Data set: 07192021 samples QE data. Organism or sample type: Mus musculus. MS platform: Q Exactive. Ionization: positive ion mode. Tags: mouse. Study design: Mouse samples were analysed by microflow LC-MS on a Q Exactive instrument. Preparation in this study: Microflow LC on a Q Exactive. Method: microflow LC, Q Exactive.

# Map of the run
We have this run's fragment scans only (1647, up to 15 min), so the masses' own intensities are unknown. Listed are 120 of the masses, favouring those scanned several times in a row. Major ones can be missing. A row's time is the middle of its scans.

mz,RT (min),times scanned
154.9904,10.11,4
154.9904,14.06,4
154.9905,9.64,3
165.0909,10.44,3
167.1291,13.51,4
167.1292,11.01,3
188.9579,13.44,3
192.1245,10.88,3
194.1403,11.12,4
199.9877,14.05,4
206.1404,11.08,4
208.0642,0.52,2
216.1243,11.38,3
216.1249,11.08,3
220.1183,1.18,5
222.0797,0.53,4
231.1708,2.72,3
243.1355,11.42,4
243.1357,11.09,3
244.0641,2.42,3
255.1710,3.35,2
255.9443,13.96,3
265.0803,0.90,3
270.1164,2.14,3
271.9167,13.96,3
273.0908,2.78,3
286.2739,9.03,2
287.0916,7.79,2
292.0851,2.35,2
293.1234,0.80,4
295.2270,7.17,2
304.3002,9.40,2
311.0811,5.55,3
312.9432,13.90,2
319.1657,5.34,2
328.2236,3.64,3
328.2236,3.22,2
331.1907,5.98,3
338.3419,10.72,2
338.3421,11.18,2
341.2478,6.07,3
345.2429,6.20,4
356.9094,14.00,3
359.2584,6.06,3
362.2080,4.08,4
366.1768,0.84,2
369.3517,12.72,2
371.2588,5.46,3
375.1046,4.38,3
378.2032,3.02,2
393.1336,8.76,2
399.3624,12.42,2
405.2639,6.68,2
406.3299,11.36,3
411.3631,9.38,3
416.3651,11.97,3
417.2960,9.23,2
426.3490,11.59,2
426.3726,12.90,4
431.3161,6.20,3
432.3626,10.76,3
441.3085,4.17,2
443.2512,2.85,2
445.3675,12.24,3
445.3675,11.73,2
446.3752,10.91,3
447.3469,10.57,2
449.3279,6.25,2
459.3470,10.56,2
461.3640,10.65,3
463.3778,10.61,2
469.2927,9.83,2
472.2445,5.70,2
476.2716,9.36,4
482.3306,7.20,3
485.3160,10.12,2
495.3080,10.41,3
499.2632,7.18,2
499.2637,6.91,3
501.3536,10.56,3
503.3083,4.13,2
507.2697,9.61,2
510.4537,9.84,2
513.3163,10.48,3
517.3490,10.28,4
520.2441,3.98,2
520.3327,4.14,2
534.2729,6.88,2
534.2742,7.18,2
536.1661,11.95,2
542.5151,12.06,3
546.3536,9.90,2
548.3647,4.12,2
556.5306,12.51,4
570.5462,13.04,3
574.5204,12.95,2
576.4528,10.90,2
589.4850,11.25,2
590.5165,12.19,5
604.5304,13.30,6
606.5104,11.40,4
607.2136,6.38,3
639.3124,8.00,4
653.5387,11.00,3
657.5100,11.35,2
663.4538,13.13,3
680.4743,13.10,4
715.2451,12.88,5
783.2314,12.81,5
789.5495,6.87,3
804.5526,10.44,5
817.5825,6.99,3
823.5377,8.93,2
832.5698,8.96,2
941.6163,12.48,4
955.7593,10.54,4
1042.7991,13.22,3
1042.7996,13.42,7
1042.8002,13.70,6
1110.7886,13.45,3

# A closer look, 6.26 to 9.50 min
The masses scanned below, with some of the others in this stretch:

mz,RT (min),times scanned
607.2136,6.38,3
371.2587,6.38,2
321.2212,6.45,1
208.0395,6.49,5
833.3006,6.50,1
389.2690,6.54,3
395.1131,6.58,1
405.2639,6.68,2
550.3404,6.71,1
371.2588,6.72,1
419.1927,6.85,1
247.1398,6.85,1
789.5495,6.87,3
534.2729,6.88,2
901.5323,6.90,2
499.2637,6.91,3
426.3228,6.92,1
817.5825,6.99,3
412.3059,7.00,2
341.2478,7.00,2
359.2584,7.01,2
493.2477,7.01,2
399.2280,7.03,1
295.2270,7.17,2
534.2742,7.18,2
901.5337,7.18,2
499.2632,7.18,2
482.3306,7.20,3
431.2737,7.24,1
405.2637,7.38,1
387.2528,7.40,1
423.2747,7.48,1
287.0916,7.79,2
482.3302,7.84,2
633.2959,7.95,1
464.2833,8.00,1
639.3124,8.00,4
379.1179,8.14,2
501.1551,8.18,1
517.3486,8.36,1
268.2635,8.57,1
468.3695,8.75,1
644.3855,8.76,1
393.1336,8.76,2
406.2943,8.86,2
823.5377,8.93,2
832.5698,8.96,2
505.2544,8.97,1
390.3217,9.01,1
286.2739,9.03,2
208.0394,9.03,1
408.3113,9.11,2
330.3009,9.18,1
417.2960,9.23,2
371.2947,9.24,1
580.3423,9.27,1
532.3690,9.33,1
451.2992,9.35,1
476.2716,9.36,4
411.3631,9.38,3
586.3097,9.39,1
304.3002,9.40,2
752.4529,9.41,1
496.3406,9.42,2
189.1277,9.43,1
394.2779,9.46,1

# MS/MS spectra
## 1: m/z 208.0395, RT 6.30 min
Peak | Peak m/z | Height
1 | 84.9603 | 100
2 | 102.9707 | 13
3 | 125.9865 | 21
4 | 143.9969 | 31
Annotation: Reads as calcium adduct ion (CaC7H10N3O2+). (p = 0.80)

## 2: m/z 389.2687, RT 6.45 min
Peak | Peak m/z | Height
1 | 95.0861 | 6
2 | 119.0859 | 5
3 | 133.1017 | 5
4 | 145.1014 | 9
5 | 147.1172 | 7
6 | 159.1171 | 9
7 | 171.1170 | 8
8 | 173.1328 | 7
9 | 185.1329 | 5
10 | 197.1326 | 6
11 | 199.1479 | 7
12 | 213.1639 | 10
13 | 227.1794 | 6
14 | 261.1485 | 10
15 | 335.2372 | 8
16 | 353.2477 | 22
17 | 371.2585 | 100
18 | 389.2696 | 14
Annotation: Ion formula C24H37O4+; adduct and structure open. A better scan would help confirm this. (p = 0.97).
Fragment ions: m/z 389.2696 precursor; m/z 371.2585 C24H35O3+ (H2O lost); m/z 353.2477 C24H33O2+ (2 H2O lost); m/z 335.2372 C24H31O+ (3 H2O lost); m/z 261.1485 C16H21O3+ (C8H16O lost); m/z 227.1794 C17H23+ (C7H14O4 lost); m/z 213.1639 C16H21+ (C8H16O4 lost); m/z 199.1479 C15H19+ (C9H18O4 lost); m/z 197.1326 C15H17+ (C9H20O4 lost); m/z 185.1329 C14H17+; m/z 173.1328 C13H17+; m/z 171.1170 C13H15+; m/z 159.1171 C12H15+; m/z 147.1172 C11H15+; m/z 145.1014 C11H13+; m/z 133.1017 C10H13+; m/z 119.0859 C9H11+; m/z 95.0861 C7H11+

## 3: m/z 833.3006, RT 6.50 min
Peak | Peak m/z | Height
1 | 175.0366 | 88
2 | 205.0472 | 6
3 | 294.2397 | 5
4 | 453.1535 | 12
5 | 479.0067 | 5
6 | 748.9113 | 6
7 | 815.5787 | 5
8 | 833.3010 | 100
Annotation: Likely formula C42H50O16 ([M+Na]+, ion C42H50NaO16+). (p = 0.83).
Candidates for C42H50O16 [M+Na]+, with the chance of each: COc1cc(C(O)C(CO)Oc2c(OC)cc(C3OCC4C(c5cc(OC)c(OC(CO)C(O)c6ccc(O)c(OC)c6)c(OC)c5)OCC34)cc2OC)ccc1O 0.22; COc1cc(C(O)C(CO)Oc2ccc(C(O)C(CO)Oc3c(OC)cc(C4OCC5C(c6cc(OC)c(O)c(OC)c6)OCC45)cc3OC)cc2OC)ccc1O 0.06; COc1cc(C(O)C(CO)Oc2c(OC)cc(C(O)C(CO)Oc3c(OC)cc(C4Oc5c(OC)cc(C=CCO)cc5C4CO)cc3OC)cc2OC)ccc1O 0.05; COc1cc(C(O)C(CO)Oc2c(OC)cc(C3OCC4C(c5cc(OC)c(OC(CO)C(O)c6cccc(O)c6OC)c(OC)c5)OCC34)cc2OC)ccc1O 0.04; not listed 0.63
Fragment ions: m/z 833.3010 precursor; m/z 479.0067 C17H12NaO15+; m/z 453.1535 C23H26NaO8+; m/z 205.0472 C9H10NaO4+; m/z 175.0366 C8H8NaO3+

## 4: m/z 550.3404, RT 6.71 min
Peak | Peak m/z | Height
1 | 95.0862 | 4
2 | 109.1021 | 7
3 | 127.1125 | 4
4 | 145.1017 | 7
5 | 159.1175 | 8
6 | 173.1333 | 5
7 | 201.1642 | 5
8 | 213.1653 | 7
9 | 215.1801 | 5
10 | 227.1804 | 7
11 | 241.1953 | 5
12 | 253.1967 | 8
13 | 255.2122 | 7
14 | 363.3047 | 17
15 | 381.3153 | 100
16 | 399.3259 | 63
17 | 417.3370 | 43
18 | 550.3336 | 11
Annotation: Likely formula C27H48O8S ([M+NH4]+, ion C27H52NO8S+).

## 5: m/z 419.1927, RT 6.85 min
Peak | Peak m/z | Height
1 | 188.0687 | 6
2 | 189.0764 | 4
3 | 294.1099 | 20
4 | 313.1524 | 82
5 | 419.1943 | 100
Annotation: Tentative composition C23H28N2NaO4+. (p = 0.64).
Fragment ions: m/z 419.1943 precursor; m/z 313.1524 C16H22N2NaO3+ (C7H6O lost); m/z 294.1099 C16H17NNaO3+ (C7H11NO lost); m/z 188.0687 C9H11NNaO2+

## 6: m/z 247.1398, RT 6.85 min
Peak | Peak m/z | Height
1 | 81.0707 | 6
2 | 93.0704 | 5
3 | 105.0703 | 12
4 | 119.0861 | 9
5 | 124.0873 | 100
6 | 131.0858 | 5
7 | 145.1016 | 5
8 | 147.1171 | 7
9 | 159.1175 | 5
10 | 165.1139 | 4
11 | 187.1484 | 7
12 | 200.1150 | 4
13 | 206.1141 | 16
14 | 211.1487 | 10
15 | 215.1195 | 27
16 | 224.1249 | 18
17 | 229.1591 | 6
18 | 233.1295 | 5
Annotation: Tentative composition C9H19N4O4+. The call may need more than this one scan. (p = 0.59).
Fragment ions: m/z 206.1141 C7H16N3O4+ (C2H3N lost); m/z 165.1139 C8H13N4+; m/z 124.0873 C6H10N3+ (C3H9NO4 lost); m/z 93.0704 C7H9+ (C2H10N4O4 lost); m/z 81.0707 C6H9+ (C3H10N4O4 lost)

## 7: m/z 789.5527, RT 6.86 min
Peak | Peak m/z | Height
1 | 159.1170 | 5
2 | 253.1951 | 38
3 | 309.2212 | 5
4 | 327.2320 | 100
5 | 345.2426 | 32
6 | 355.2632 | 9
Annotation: Tentative composition C46H77O10+. A better scan would help confirm this. (p = 0.82).
Fragment ions: m/z 355.2632 C24H35O2+; m/z 345.2426 C22H33O3+; m/z 327.2320 C22H31O2+; m/z 309.2212 C22H29O+; m/z 253.1951 C19H25+; m/z 159.1170 C12H15+

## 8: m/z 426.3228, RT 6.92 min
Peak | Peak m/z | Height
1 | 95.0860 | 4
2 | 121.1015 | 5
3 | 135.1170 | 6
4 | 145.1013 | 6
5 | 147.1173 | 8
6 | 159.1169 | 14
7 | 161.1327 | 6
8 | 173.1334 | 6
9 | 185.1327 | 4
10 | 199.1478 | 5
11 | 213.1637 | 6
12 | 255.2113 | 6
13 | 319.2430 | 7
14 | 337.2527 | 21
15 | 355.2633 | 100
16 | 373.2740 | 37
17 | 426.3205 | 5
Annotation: Tentatively Muricholic acid, CC(CCC(=O)O)C1CCC2C3C(O)C(O)C4CC(O)CCC4(C)C3CCC12C (C24H40O5, [M+NH4]+). (p = 0.62).
Candidates for C24H40O5 [M+NH4]+, with the chance of each: Muricholic acid, CC(CCC(=O)O)C1CCC2C3C(O)C(O)C4CC(O)CCC4(C)C3CCC12C 0.62; CC(CCC(=O)O)C1CCC2C3C(O)CC4CC(O)CCC4(C)C3C(O)CC12C 0.05; not listed 0.33
Fragment ions: m/z 426.3205 precursor; m/z 373.2740 C24H37O3+ (2 H2O + NH3 lost); m/z 355.2633 C24H35O2+; m/z 337.2527 C24H33O+; m/z 213.1637 C16H21+; m/z 199.1478 C15H19+; m/z 185.1327 C14H17+; m/z 173.1334 C13H17+; m/z 161.1327 C12H17+; m/z 159.1169 C12H15+; m/z 147.1173 C11H15+; m/z 145.1013 C11H13+; m/z 135.1170 C10H15+; m/z 121.1015 C9H13+; m/z 95.0860 C7H11+

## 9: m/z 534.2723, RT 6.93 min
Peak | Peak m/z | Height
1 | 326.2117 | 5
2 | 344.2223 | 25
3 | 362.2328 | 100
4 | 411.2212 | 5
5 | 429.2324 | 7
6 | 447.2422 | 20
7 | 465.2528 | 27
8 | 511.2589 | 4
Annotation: No confident formula. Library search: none.

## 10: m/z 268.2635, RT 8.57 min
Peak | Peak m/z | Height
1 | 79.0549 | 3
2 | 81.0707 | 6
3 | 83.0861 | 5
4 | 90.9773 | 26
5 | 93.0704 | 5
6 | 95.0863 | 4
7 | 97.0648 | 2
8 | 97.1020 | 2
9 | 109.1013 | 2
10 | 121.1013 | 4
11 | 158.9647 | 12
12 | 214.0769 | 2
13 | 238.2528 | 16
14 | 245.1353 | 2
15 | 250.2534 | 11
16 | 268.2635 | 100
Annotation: Ion formula C17H34NO+; adduct and structure open. (p = 0.99).
Fragment ions: m/z 268.2635 precursor; m/z 250.2534 C17H32N+ (H2O lost); m/z 238.2528 C16H32N+ (CH2O lost); m/z 121.1013 C9H13+; m/z 109.1013 C8H13+ (C9H21NO lost); m/z 97.1020 C7H13+ (C10H21NO lost); m/z 97.0648 C6H9O+ (C11H25N lost); m/z 95.0863 C7H11+ (C10H23NO lost); m/z 93.0704 C7H9+; m/z 83.0861 C6H11+ (C11H23NO lost); m/z 81.0707 C6H9+ (C11H25NO lost); m/z 79.0549 C6H7+

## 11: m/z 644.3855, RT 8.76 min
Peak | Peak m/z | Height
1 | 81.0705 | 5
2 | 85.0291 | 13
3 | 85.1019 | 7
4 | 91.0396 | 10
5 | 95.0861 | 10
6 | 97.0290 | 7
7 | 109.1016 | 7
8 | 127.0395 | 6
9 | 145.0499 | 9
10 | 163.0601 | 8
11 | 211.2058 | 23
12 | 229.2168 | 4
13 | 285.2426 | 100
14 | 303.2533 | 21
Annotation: Tentative composition C29H58NO14+.
Fragment ions: m/z 303.2533 C17H35O4+; m/z 285.2426 C17H33O3+; m/z 229.2168 C14H29O2+; m/z 211.2058 C14H27O+; m/z 163.0601 C6H11O5+; m/z 145.0499 C6H9O4+; m/z 127.0395 C6H7O3+; m/z 109.1016 C8H13+; m/z 97.0290 C5H5O2+; m/z 95.0861 C7H11+; m/z 91.0396 C3H7O3+; m/z 85.1019 C6H13+; m/z 85.0291 C4H5O2+; m/z 81.0705 C6H9+

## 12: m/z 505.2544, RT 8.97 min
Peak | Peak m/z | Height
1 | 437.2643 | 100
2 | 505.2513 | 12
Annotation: Ranked ion formulas (unconfirmed): C26H37N2O8+ 0.27. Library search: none.

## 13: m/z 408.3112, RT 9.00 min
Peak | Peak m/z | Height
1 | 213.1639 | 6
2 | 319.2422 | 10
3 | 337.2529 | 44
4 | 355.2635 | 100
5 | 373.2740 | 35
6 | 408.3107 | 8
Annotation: Likely formula C24H38O4 ([M+NH4]+, ion C24H42NO4+). (p = 0.93). Likely class: Steroids and steroid derivatives.
Candidates for C24H38O4 [M+NH4]+, with the chance of each: 12alpha-hydroxy-3-oxo-5beta-cholan-24-oate, CC(CCC(=O)O)C1CCC2C3CCC4CC(=O)CCC4(C)C3CC(O)C12C 0.28; 7alpha-hydroxy-3-oxo-5beta-cholan-24-oate, CC(CCC(=O)O)C1CCC2C3C(O)CC4CC(=O)CCC4(C)C3CCC12C 0.21; CC(CCC(=O)O)C1CCC2C3CC(=O)C4CC(O)CCC4(C)C3CCC12C 0.03; not listed 0.48
Fragment ions: m/z 408.3107 precursor; m/z 373.2740 C24H37O3+ (H2O + NH3 lost); m/z 355.2635 C24H35O2+ (2 H2O + NH3 lost); m/z 337.2529 C24H33O+; m/z 319.2422 C24H31+; m/z 213.1639 C16H21+

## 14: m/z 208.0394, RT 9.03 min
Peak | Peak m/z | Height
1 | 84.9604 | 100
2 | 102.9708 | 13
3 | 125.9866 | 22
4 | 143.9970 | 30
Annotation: Reads as calcium adduct ion (CaC7H10N3O2+). (p = 0.80)

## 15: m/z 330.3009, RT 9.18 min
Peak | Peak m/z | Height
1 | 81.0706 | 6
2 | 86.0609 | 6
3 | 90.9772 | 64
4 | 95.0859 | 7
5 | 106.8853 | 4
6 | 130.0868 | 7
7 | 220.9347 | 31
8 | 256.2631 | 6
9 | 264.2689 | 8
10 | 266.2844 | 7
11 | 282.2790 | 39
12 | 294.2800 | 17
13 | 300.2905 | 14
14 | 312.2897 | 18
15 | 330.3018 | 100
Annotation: Ion formula C19H40NO3+; adduct and structure open. (p = 0.98).
Fragment ions: m/z 330.3018 precursor; m/z 312.2897 C19H38NO2+ (H2O lost); m/z 300.2905 C18H38NO2+ (CH2O lost); m/z 294.2800 C19H36NO+ (2 H2O lost); m/z 282.2790 C18H36NO+ (CH4O2 lost); m/z 266.2844 C18H36N+ (CH2O2 + H2O lost); m/z 264.2689 C18H34N+; m/z 130.0868 C6H12NO2+; m/z 95.0859 C7H11+; m/z 86.0609 C4H8NO+; m/z 81.0706 C6H9+

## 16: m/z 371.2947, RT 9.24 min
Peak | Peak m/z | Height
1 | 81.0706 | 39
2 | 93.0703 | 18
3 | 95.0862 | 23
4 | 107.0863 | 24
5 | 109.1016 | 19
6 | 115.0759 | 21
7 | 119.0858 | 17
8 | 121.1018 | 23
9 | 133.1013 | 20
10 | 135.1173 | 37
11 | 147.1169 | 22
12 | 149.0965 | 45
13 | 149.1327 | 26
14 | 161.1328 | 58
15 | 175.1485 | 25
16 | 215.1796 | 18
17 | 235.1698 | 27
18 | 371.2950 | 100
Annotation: Likely Methyl Deoxycholate, COC(=O)CCC(C)C1CCC2C3CCC4CC(O)CCC4(C)C3CC(O)C12C or a close isomer (C25H42O4, [M+H-2H2O]+). (p = 0.83).
Candidates, with the chance of each: Methyl Deoxycholate, COC(=O)CCC(C)C1CCC2C3CCC4CC(O)CCC4(C)C3CC(O)C12C as [M+H-2H2O]+ 0.24; COC(=O)CCC(C)C1CCC2C3C(O)CC4CC(O)CCC4(C)C3CCC12C as [M+H-2H2O]+ 0.06; COC(=O)CCC(C)C1CCC2C3CCC4C=CCCC4(C)C3CC(O)C12C as [M+H-H2O]+ 0.05; COC(=O)CCC(C)C1CCC2C3CCC4CC(O)CCC4(C)C3C(O)CC12C as [M+H-2H2O]+ 0.05; CC(CCC(=O)O)C1(C)CCC2C3C(O)CC4CC(O)CCC4(C)C3CCC21C as [M+H-2H2O]+ 0.03; not listed 0.57
Fragment ions: m/z 371.2950 precursor; m/z 235.1698 C15H23O2+ (C10H16 lost); m/z 215.1796 C16H23+ (C9H16O2 lost); m/z 175.1485 C13H19+ (C12H20O2 lost); m/z 161.1328 C12H17+; m/z 149.1327 C11H17+; m/z 149.0965 C10H13O+; m/z 147.1169 C11H15+; m/z 135.1173 C10H15+; m/z 133.1013 C10H13+; m/z 121.1018 C9H13+; m/z 119.0858 C9H11+; m/z 115.0759 C6H11O2+; m/z 109.1016 C8H13+; m/z 107.0863 C8H11+; m/z 95.0862 C7H11+; m/z 93.0703 C7H9+; m/z 81.0706 C6H9+

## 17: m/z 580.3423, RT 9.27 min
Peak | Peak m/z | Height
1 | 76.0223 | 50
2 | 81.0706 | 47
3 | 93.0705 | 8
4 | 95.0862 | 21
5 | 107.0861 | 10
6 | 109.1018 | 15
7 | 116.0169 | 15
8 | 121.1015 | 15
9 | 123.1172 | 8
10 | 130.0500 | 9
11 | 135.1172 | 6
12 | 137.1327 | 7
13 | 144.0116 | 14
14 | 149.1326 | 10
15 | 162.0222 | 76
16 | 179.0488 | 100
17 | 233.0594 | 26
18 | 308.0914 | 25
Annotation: Tentative composition C30H50N3O6S+. (p = 0.89). Likely class: Carboxylic acids and derivatives.
Fragment ions: m/z 162.0222 C5H8NO3S+; m/z 149.1326 C11H17+; m/z 144.0116 C5H6NO2S+; m/z 137.1327 C10H17+; m/z 135.1172 C10H15+; m/z 130.0500 C5H8NO3+; m/z 123.1172 C9H15+; m/z 121.1015 C9H13+; m/z 116.0169 C4H6NOS+; m/z 109.1018 C8H13+; m/z 107.0861 C8H11+; m/z 95.0862 C7H11+; m/z 93.0705 C7H9+; m/z 81.0706 C6H9+; m/z 76.0223 C2H6NS+

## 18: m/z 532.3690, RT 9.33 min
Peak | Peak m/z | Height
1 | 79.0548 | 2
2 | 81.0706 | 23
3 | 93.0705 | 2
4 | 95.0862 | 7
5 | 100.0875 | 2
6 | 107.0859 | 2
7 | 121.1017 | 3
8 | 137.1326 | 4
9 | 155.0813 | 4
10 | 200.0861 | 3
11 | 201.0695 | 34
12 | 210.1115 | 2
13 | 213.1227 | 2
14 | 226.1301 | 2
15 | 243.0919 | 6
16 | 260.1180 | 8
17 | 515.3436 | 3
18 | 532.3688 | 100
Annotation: Likely formula C29H49N5O2S ([M+H]+, ion C29H50N5O2S+). (p = 0.82).
Candidates for C29H49N5O2S [M+H]+, with the chance of each: CC(C)=CCCC(C)=CCCC(C)=CCCC(C)=CCSCC1NC(=O)C(CCCN=C(N)N)NC1=O (in silico) 0.10; not listed 0.90
Fragment ions: m/z 532.3688 precursor; m/z 515.3436 C29H47N4O2S+ (NH3 lost); m/z 226.1301 C9H16N5O2+; m/z 201.0695 C8H13N2O2S+; m/z 200.0861 C8H14N3OS+; m/z 155.0813 C7H11N2O2+; m/z 137.1326 C10H17+; m/z 121.1017 C9H13+; m/z 107.0859 C8H11+; m/z 100.0875 C4H10N3+; m/z 95.0862 C7H11+; m/z 93.0705 C7H9+; m/z 81.0706 C6H9+; m/z 79.0548 C6H7+

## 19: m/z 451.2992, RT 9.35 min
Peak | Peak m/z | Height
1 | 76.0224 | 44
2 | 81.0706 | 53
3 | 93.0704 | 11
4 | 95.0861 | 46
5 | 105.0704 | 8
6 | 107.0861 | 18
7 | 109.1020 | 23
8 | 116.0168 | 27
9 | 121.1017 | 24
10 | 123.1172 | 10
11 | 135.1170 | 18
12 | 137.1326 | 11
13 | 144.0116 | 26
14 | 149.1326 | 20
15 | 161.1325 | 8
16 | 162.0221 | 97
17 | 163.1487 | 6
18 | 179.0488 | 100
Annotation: Likely formula C25H42N2O3S ([M+H]+, ion C25H43N2O3S+). (p = 0.77). Likely class: Carboxylic acids and derivatives.
Candidates for C25H42N2O3S [M+H]+, with the chance of each: S-[(2E,6E,10E)-geranylgeranyl]-cysteinylglycine, CC(C)=CCCC(C)=CCCC(C)=CCCC(C)=CCSCC(N)C(=O)NCC(=O)O 0.47; not listed 0.53
Fragment ions: m/z 163.1487 C12H19+; m/z 162.0221 C5H8NO3S+; m/z 161.1325 C12H17+; m/z 149.1326 C11H17+; m/z 144.0116 C5H6NO2S+; m/z 137.1326 C10H17+; m/z 135.1170 C10H15+; m/z 123.1172 C9H15+; m/z 121.1017 C9H13+; m/z 116.0168 C4H6NOS+; m/z 109.1020 C8H13+; m/z 107.0861 C8H11+; m/z 105.0704 C8H9+; m/z 95.0861 C7H11+; m/z 93.0704 C7H9+; m/z 81.0706 C6H9+; m/z 76.0224 C2H6NS+

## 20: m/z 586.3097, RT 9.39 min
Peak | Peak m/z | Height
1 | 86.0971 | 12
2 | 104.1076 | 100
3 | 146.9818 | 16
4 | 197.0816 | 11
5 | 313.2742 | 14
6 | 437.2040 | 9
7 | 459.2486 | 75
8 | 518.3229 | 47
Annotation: Fragments with one fitting formula: 104.1076 C5H14NO+, 86.0971 C5H12N+. No confident formula. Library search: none.

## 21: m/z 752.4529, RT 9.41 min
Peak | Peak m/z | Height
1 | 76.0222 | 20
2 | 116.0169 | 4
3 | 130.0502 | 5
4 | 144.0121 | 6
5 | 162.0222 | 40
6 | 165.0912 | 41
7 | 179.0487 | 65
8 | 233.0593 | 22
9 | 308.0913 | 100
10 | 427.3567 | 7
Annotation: Likely formula C39H65N3O9S ([M+H]+, ion C39H66N3O9S+). (p = 0.85).
Fragment ions: m/z 308.0913 C10H18N3O6S+; m/z 233.0593 C8H13N2O4S+; m/z 179.0487 C5H11N2O3S+; m/z 165.0912 C10H13O2+; m/z 162.0222 C5H8NO3S+; m/z 144.0121 C5H6NO2S+; m/z 130.0502 C5H8NO3+; m/z 116.0169 C4H6NOS+; m/z 76.0222 C2H6NS+

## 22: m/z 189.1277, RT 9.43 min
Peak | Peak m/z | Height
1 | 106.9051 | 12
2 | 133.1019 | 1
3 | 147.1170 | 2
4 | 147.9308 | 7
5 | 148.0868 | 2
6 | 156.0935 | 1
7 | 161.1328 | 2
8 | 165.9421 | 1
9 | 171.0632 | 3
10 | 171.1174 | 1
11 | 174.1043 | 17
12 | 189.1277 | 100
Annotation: Tentative composition C13H17O+. The call may need more than this one scan.

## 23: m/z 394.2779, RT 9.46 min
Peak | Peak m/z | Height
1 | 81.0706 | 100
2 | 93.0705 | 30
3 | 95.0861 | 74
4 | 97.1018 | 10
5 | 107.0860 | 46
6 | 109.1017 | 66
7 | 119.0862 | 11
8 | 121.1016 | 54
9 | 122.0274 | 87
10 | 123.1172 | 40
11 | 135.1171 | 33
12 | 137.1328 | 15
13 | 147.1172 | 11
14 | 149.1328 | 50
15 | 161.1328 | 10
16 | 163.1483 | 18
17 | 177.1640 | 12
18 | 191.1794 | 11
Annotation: Tentatively S-geranylgeranyl-cysteine, CC(C)=CCCC(C)=CCCC(C)=CCCC(C)=CCSCC(N)C(=O)O (C23H39NO2S, [M+H]+). (p = 0.59). Likely class: Prenol lipids.
Candidates for C23H39NO2S [M+H]+, with the chance of each: S-geranylgeranyl-cysteine, CC(C)=CCCC(C)=CCCC(C)=CCCC(C)=CCSCC(N)C(=O)O 0.59; CC(C)=CCCC(C)=CCC(C=C(C)CCC=C(C)C)SCC(N)C(=O)O 0.06; CC(C)=CCCC(C)=CCCC(C)=CCCC(C)=CCNC(CS)C(=O)O 0.05; CC(C)=CCCC(C)=CCCC(C)=CCCC(C)=CCOC(=O)C(N)CS 0.03; not listed 0.27
Fragment ions: m/z 191.1794 C14H23+; m/z 177.1640 C13H21+; m/z 163.1483 C12H19+; m/z 161.1328 C12H17+; m/z 149.1328 C11H17+; m/z 147.1172 C11H15+; m/z 137.1328 C10H17+; m/z 135.1171 C10H15+; m/z 123.1172 C9H15+; m/z 122.0274 C3H8NO2S+; m/z 121.1016 C9H13+; m/z 119.0862 C9H11+; m/z 109.1017 C8H13+; m/z 107.0860 C8H11+; m/z 97.1018 C7H13+; m/z 95.0861 C7H11+; m/z 93.0705 C7H9+; m/z 81.0706 C6H9+

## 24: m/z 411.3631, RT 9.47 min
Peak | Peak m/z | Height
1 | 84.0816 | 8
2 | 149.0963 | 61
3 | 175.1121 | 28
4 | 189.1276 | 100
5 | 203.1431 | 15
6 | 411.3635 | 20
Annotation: Tentatively CC(C)=CCCC(C)CCCC(C)=CCCC1(C)CCc2cc(C)c(C)c(C)c2O1 or a related isomer (C29H46O, [M+H]+). (p = 0.51). Likely class: Prenol lipids.
Candidates, with the chance of each: CC(C)=CCCC(C)CCCC(C)=CCCC1(C)CCc2cc(C)c(C)c(C)c2O1 as [M+H]+ 0.09; CC(C)=CCCC(C)CCCC(C)CCCC1(C)CCc2c(C)c(O)c(C)c(C)c2O1 as [M+H-H2O]+ 0.06; CC(C)=CCCC(C)CCCC(C)=CCCC1(C)CCc2c(C)cc(C)c(C)c2O1 as [M+H]+ (in silico) 0.03; not listed 0.82
Fragment ions: m/z 411.3635 precursor; m/z 203.1431 C14H19O+; m/z 189.1276 C13H17O+; m/z 175.1121 C12H15O+; m/z 149.0963 C10H13O+

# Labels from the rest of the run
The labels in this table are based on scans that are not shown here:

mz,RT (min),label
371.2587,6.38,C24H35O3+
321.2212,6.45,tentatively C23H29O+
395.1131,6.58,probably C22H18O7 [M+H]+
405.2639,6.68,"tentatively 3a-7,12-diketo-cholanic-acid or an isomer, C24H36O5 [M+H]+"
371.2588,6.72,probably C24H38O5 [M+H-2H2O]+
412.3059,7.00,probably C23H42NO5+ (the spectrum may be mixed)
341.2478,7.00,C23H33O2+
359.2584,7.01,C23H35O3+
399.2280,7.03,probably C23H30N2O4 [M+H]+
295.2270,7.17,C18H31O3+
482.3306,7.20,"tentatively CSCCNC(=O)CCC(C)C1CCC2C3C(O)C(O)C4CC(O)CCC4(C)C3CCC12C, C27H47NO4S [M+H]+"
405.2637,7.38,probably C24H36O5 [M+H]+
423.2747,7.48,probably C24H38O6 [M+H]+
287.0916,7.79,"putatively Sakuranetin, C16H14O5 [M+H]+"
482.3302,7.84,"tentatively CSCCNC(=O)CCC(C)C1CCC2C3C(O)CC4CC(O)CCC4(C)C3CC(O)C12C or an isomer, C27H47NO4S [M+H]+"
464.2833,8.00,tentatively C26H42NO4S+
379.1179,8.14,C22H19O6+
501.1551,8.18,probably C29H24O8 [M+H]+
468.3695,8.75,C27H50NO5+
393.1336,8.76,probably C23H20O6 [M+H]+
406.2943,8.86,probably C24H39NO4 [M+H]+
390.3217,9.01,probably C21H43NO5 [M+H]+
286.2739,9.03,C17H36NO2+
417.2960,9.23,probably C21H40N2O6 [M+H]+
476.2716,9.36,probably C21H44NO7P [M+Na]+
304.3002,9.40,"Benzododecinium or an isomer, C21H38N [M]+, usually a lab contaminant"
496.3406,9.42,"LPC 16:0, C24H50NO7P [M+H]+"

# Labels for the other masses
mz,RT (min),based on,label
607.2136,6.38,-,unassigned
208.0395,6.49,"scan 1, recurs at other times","probably a calcium adduct ion (perhaps background, or a peak's tail)"
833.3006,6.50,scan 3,probably C42H50O16 [M+Na]+
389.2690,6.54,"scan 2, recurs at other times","probably C24H37O4+ (perhaps background, or a peak's tail)"
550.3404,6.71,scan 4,probably C27H48O8S [M+NH4]+
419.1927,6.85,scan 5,tentatively C23H28N2NaO4+
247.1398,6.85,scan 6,tentatively C9H19N4O4+
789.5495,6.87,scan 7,tentatively C46H77O10+
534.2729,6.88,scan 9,unassigned
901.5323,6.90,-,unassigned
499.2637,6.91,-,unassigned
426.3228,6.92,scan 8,"tentatively Muricholic acid, C24H40O5 [M+NH4]+"
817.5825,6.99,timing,probably [2M+H]+ of the molecule that gives 426.3228 (tentatively Muricholic acid)
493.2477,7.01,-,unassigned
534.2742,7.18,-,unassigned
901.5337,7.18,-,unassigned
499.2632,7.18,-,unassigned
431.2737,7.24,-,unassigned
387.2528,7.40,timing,probably [M+H-H2O]+ of the molecule that gives 405.2637 (C24H36O5)
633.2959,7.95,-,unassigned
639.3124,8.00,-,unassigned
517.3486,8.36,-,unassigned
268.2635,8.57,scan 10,C17H34NO+
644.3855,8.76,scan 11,tentatively C29H58NO14+
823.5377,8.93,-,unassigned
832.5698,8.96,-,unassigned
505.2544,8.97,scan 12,unassigned
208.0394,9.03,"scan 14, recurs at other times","probably a calcium adduct ion (perhaps background, or a peak's tail)"
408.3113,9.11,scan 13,probably C24H38O4 [M+NH4]+
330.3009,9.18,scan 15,C19H40NO3+
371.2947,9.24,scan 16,"likely Methyl Deoxycholate or an isomer, C25H42O4 [M+H-2H2O]+"
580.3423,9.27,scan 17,tentatively C30H50N3O6S+
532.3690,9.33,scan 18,probably C29H49N5O2S [M+H]+
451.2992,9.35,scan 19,probably C25H42N2O3S [M+H]+
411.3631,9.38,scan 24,"tentatively CC(C)=CCCC(C)CCCC(C)=CCCC1(C)CCc2cc(C)c(C)c(C)c2O1 or an isomer, C29H46O [M+H]+"
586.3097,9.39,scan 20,unassigned
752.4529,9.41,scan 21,probably C39H65N3O9S [M+H]+
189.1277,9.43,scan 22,tentatively C13H17O+
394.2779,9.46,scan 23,"tentatively S-geranylgeranyl-cysteine, C23H39NO2S [M+H]+"

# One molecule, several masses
- At 6.92 min, 2 masses probably come from one molecule, tentatively Muricholic acid (C24H40O5): 426.3228 [M+NH4]+ and 817.5825 [2M+H]+.
- At 7.38 min, 2 masses probably come from one molecule, C24H36O5: 405.2637 [M+H]+ and 387.2528 [M+H-H2O]+.